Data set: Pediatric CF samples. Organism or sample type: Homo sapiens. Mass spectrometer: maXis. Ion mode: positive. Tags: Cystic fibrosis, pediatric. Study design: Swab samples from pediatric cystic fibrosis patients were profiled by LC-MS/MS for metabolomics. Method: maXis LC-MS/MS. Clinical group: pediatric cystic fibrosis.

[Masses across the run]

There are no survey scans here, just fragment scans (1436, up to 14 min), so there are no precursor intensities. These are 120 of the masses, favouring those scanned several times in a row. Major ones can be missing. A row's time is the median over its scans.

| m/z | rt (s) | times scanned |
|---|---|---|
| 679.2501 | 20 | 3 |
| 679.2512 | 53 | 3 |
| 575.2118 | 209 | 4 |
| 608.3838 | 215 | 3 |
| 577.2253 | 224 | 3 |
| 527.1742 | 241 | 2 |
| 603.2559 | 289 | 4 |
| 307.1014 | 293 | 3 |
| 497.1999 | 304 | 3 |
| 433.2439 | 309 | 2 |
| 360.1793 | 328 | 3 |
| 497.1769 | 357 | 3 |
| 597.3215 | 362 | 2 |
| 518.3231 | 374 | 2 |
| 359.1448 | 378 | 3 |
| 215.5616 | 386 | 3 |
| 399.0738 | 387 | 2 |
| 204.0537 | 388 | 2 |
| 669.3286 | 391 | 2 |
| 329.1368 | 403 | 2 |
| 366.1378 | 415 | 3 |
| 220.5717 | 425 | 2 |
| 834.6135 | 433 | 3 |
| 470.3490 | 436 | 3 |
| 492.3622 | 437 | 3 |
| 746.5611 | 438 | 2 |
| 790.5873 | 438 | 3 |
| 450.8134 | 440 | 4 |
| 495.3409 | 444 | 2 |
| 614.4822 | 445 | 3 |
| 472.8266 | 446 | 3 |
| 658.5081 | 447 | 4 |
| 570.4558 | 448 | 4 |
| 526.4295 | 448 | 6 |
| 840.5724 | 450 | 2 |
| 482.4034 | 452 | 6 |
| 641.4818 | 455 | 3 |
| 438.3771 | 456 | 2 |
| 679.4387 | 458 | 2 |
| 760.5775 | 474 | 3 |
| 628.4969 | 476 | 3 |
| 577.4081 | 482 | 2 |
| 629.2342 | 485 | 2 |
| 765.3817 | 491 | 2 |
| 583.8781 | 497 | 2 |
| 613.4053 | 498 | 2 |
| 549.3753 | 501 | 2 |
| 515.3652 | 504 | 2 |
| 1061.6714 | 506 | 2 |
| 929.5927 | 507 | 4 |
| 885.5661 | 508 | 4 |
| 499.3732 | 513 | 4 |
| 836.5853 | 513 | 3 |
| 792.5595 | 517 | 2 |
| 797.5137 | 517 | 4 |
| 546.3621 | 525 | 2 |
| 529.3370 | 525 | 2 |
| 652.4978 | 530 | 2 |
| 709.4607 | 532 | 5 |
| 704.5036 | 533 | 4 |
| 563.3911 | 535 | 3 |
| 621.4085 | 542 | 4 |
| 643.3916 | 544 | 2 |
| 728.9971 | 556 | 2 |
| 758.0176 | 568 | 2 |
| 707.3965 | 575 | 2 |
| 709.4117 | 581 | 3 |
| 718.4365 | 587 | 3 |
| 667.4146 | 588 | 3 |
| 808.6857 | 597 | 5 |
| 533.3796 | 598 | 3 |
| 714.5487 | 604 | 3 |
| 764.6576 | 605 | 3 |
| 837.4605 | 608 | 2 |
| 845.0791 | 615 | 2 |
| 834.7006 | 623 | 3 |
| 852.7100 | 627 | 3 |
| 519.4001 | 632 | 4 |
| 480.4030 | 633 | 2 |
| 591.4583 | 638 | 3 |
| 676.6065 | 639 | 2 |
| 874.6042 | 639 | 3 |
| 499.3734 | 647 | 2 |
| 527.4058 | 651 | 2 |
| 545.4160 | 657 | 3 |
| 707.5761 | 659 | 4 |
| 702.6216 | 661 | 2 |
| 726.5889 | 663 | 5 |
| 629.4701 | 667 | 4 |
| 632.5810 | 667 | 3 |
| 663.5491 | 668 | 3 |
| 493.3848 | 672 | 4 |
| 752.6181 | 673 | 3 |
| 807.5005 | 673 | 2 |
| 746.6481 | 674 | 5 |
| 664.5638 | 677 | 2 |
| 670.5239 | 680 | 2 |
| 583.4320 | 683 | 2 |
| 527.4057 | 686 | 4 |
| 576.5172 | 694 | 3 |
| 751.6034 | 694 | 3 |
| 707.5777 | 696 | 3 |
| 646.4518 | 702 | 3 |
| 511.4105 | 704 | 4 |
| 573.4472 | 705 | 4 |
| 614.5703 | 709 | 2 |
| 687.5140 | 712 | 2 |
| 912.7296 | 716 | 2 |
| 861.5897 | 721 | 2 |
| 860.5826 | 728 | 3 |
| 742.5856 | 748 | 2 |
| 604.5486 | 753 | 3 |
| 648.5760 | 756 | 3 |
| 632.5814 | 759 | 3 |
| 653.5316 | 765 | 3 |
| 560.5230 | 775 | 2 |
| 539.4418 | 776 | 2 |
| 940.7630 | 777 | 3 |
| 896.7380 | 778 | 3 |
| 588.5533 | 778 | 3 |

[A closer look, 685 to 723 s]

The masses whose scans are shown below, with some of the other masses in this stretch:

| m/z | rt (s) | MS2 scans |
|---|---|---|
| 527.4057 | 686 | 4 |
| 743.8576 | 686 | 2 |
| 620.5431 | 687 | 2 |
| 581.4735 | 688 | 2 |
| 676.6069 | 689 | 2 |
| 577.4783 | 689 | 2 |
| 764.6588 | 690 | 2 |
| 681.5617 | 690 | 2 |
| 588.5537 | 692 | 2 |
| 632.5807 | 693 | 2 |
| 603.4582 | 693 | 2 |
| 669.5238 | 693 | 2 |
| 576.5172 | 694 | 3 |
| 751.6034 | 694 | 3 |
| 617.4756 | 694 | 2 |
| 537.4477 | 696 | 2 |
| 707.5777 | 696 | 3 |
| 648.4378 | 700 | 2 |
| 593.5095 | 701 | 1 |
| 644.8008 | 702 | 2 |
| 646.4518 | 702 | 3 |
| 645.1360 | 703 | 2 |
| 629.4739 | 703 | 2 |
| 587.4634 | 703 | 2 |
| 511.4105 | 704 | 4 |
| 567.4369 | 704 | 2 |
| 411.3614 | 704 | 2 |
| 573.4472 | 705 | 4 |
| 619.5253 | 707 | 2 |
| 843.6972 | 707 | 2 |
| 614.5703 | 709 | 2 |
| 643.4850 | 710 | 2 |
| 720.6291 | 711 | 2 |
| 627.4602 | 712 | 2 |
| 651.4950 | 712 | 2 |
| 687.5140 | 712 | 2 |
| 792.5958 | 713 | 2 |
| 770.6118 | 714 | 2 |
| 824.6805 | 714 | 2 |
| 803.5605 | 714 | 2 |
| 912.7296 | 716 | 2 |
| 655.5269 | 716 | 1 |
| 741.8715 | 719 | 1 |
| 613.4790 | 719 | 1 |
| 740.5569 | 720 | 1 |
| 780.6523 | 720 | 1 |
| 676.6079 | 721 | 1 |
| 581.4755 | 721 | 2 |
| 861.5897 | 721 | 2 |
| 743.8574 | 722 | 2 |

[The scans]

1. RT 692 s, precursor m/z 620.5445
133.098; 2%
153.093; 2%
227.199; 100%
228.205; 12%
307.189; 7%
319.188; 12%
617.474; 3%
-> Tentative composition C35H74NO7+.

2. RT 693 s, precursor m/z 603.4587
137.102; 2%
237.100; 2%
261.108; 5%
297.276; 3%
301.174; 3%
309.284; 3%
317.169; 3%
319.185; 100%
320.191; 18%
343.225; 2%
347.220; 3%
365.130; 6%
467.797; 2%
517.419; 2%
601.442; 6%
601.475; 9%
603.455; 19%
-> Tentative composition C35H64NaO6+.
Peak assignments:
261.108 = C13H18NaO4+
319.185 = C17H28NaO4+
603.455 = C35H64NaO6+ (precursor)
Candidates for C35H64O6 [M+Na]+, with the chance of each:
0.04 Longifolicin, CCCCCCCCCCCCCCC(O)C1CCC(C(O)CCC(O)CCCCCCCC2=CC(C)OC2=O)O1
0.04 Murisolin, CCCCCCCCCCCCC(O)C1CCC(C(O)CCCCCCCCCCC(O)CC2=CC(C)OC2=O)O1
0.03 Corossoline, CCCCCCCCCCCCC(O)C1CCC(C(O)CCCCC(O)CCCCCCCC2=CC(C)OC2=O)O1
0.89 other

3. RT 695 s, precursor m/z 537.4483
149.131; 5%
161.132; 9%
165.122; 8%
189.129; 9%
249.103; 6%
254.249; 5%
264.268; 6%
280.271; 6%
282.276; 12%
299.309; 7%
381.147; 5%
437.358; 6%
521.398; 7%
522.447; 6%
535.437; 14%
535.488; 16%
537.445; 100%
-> Tentative composition C31H62NaO5+. This ion alone may not settle the call.

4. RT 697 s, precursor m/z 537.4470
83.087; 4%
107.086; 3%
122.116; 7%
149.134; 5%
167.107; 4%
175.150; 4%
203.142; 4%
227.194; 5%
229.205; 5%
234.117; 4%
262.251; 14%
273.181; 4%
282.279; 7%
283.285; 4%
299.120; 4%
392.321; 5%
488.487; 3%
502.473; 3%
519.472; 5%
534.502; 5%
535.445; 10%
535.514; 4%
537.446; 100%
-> Composition C31H62NaO5+; not identified further. This ion alone may not settle the call.

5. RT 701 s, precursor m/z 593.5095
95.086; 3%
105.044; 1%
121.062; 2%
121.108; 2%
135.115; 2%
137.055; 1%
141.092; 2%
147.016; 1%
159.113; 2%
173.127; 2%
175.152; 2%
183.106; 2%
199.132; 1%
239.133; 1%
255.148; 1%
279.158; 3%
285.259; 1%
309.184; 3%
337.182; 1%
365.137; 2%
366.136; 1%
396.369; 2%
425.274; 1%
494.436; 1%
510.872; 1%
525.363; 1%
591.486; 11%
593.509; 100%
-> Tentative composition C35H70NaO5+. This ion alone may not settle the call.

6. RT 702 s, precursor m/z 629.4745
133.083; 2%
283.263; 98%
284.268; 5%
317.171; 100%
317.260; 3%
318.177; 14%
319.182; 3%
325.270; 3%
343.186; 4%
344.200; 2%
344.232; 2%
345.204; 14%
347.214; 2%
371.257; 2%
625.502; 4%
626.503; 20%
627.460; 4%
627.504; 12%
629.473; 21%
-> Tentative composition C39H65O6+. A better scan would help confirm this. Much of the strong signal is not assigned to this ion.

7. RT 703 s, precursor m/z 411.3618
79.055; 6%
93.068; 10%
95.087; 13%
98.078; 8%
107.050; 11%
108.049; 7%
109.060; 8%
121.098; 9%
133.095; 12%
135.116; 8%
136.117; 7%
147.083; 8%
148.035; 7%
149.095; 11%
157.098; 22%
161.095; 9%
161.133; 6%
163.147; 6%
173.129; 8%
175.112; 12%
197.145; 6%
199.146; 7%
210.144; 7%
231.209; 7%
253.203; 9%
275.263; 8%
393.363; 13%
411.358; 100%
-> Composition C29H47O+; not identified further. A better scan would help confirm this.

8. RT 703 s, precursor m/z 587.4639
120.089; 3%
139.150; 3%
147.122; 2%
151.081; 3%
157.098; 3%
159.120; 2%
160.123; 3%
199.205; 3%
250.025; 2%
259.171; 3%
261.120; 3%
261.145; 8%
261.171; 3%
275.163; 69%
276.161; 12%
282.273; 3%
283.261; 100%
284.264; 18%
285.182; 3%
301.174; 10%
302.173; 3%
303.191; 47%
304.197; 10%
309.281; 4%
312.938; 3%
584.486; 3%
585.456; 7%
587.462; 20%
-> Composition C37H63O5+; not identified further. A better scan would help confirm this.
Peak assignments:
275.163 = C17H23O3+
283.261 = C18H35O2+

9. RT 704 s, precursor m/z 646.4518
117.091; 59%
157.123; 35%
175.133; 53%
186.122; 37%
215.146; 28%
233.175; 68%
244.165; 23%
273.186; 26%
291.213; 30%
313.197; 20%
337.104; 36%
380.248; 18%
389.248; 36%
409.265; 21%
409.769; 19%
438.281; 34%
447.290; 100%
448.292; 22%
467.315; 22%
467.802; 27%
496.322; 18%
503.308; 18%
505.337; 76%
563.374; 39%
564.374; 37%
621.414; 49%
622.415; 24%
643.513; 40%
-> Fragments with one fitting formula: 117.091 C6H13O2+.

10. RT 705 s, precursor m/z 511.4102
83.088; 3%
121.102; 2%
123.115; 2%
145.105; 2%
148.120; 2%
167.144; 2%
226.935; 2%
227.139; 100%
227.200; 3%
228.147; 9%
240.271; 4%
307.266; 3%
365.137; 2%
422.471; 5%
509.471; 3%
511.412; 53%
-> Candidate ion formulas, none certain: C29H55N2O5+, score 0.10.

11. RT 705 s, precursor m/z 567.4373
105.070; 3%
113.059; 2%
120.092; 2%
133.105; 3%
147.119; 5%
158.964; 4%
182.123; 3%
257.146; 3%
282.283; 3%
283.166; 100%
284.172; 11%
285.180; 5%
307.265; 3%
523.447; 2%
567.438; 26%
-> Tentative composition C37H59O4+. A better scan would help confirm this. Much of the strong signal is not assigned to this ion.

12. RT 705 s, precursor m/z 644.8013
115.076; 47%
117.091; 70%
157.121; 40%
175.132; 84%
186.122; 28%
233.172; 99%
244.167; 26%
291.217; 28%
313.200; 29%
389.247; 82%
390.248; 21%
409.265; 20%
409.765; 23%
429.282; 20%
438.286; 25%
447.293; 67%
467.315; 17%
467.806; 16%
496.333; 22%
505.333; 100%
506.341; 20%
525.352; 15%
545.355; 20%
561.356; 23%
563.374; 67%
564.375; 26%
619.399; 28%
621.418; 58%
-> Fragments with one fitting formula: 117.091 C6H13O2+, 115.076 C6H11O2+.

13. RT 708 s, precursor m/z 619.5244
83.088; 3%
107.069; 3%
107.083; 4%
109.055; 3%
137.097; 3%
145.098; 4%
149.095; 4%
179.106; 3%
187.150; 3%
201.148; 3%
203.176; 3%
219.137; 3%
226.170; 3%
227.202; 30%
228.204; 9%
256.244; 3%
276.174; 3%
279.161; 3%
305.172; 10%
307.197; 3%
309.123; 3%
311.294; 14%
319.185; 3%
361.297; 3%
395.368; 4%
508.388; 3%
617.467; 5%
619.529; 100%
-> Tentative composition C39H71O5+. A better scan would help confirm this.

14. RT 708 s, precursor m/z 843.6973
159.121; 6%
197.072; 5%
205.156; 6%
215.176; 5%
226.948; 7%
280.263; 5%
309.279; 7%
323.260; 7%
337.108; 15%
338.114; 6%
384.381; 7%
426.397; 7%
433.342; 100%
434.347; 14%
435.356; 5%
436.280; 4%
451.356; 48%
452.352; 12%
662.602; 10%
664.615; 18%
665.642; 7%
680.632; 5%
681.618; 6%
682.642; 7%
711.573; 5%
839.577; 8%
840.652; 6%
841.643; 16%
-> Tentative composition C58H92NaO2+. A better scan would help confirm this.
Peak assignments:
205.156 = C12H22NaO+
309.279 = C20H37O2+
433.342 = C29H46NaO+
664.615 = C46H80O2+•

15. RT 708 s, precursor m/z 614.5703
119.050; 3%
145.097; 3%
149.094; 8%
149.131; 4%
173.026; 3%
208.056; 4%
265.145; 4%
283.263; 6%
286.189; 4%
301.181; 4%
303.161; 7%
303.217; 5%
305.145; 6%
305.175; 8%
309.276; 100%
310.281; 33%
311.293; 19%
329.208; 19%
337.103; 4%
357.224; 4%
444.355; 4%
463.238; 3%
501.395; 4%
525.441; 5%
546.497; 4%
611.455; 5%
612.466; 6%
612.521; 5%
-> Tentative composition C37H76NO5+. A better scan would help confirm this.

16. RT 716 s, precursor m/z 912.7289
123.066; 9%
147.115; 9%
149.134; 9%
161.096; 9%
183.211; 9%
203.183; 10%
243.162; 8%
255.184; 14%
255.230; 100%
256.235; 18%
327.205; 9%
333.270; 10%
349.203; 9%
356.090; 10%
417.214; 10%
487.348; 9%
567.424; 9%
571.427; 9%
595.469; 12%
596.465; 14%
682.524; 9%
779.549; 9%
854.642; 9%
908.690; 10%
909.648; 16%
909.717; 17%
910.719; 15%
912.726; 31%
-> Fragments with one fitting formula: 123.066 C5H7N4+.

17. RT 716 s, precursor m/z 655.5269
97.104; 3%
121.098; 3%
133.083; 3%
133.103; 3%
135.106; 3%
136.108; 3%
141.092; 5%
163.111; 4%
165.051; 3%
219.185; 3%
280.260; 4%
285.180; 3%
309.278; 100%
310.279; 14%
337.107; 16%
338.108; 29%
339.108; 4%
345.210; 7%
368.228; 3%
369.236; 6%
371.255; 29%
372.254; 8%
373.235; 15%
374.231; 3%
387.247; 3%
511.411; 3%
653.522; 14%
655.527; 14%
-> Tentative composition C42H71O5+. A better scan would help confirm this.
Peak assignments:
309.278 = C20H37O2+
371.255 = C24H35O3+
373.235 = C23H33O4+

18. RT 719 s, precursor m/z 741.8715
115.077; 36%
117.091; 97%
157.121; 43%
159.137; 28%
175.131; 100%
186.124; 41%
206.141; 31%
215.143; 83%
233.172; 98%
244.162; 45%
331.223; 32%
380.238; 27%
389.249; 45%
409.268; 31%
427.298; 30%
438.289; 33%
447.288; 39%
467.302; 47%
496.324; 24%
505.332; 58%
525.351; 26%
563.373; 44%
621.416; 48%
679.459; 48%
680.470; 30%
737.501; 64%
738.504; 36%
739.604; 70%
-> Fragments with one fitting formula: 117.091 C6H13O2+.

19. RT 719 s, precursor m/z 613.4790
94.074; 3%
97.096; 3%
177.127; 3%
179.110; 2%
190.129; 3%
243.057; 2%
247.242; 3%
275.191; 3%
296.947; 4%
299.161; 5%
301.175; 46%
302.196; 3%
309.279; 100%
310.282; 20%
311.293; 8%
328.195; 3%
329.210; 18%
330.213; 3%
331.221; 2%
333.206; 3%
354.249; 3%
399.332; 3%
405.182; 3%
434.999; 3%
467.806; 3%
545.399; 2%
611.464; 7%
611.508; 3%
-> Tentative composition C39H65O5+. A better scan would help confirm this.
Peak assignments:
309.279 = C20H37O2+
311.293 = C20H39O2+
329.210 = C21H29O3+

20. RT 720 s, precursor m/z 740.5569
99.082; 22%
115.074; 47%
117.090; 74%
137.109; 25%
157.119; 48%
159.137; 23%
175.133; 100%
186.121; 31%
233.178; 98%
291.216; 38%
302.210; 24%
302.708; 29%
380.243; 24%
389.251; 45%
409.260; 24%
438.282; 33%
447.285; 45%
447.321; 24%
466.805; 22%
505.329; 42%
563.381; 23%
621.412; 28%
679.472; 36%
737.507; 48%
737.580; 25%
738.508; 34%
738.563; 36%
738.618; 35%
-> Tentative composition C42H79NO7P+.

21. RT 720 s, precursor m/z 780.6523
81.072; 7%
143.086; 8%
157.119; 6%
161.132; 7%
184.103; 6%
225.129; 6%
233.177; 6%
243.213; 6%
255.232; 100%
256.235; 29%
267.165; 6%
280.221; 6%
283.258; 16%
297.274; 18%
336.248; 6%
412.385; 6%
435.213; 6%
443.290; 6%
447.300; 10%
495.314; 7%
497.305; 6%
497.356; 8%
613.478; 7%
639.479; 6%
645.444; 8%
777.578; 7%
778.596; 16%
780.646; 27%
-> Fragments with one fitting formula: 161.132 C12H17+, 143.086 C11H11+.

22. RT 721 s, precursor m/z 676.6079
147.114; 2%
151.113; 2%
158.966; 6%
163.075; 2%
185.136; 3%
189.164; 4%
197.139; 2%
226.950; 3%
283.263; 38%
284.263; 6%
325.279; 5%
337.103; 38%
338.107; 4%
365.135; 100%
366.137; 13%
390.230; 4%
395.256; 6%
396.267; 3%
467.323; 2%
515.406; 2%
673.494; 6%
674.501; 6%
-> Tentative composition C39H82NO7+.

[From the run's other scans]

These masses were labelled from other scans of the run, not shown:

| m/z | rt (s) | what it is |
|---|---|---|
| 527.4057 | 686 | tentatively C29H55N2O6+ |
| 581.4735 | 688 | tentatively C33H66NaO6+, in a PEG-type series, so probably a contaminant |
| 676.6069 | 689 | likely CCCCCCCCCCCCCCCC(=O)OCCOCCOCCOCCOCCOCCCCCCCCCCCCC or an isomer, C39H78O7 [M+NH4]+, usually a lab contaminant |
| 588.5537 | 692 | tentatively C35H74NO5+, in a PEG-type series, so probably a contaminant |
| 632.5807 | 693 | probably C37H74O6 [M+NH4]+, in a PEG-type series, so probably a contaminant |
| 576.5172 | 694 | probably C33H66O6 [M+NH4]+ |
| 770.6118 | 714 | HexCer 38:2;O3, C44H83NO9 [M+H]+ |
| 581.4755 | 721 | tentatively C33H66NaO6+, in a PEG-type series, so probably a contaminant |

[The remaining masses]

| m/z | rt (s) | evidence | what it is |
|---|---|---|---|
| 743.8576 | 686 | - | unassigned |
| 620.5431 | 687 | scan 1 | tentatively C35H74NO7+ |
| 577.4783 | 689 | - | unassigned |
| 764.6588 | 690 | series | likely a PEG-type polymer or detergent, in a series with steps of C2H4O |
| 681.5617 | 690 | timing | probably [M+Na]+ of the molecule that gives 676.6069 (C39H78O7), usually a lab contaminant |
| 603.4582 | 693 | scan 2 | tentatively C35H64NaO6+ |
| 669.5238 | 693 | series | likely a PEG-type polymer or detergent, in a series with steps of C2H4O |
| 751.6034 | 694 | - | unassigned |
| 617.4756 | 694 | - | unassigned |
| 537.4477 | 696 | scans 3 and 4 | tentatively C31H62NaO5+, in a PEG-type series, so probably a contaminant |
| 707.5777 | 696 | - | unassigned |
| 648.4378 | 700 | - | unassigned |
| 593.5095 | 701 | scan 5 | tentatively C35H70NaO5+ |
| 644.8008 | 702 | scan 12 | unassigned |
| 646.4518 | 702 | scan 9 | unassigned |
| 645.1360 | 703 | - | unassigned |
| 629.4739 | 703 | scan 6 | tentatively C39H65O6+ (the spectrum may be mixed) |
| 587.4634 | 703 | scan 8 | probably C37H63O5+ |
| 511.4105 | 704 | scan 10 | unassigned |
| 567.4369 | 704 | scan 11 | tentatively C37H59O4+ (the spectrum may be mixed) |
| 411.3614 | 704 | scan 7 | probably C29H47O+ |
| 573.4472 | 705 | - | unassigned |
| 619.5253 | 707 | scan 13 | tentatively C39H71O5+ |
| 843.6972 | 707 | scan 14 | tentatively C58H92NaO2+ |
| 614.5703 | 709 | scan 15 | tentatively C37H76NO5+ |
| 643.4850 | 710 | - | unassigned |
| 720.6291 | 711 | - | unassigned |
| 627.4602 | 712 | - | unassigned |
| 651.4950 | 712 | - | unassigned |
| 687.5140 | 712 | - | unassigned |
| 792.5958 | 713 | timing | probably [M+Na]+ of the molecule that gives 770.6118 (HexCer 38:2;O3) |
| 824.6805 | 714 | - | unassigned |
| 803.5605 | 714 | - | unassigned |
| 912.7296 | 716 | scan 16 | unassigned |
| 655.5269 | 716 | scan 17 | tentatively C42H71O5+ |
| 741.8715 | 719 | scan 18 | unassigned |
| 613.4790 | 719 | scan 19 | tentatively C39H65O5+ |
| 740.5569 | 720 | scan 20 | tentatively C42H79NO7P+ |
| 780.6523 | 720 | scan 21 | unassigned |
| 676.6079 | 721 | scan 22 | tentatively C39H82NO7+, in a PEG-type series, so probably a contaminant |
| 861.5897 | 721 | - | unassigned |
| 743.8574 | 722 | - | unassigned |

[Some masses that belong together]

- At 689 s, 2 masses probably come from one molecule, likely CCCCCCCCCCCCCCCC(=O)OCCOCCOCCOCCOCCOCCCCCCCCCCCCC or an isomer (C39H78O7), usually a lab contaminant: 676.6069 [M+NH4]+ and 681.5617 [M+Na]+.
- At 714 s, 2 masses probably come from one molecule, HexCer 38:2;O3 (C44H83NO9): 770.6118 [M+H]+ and 792.5958 [M+Na]+.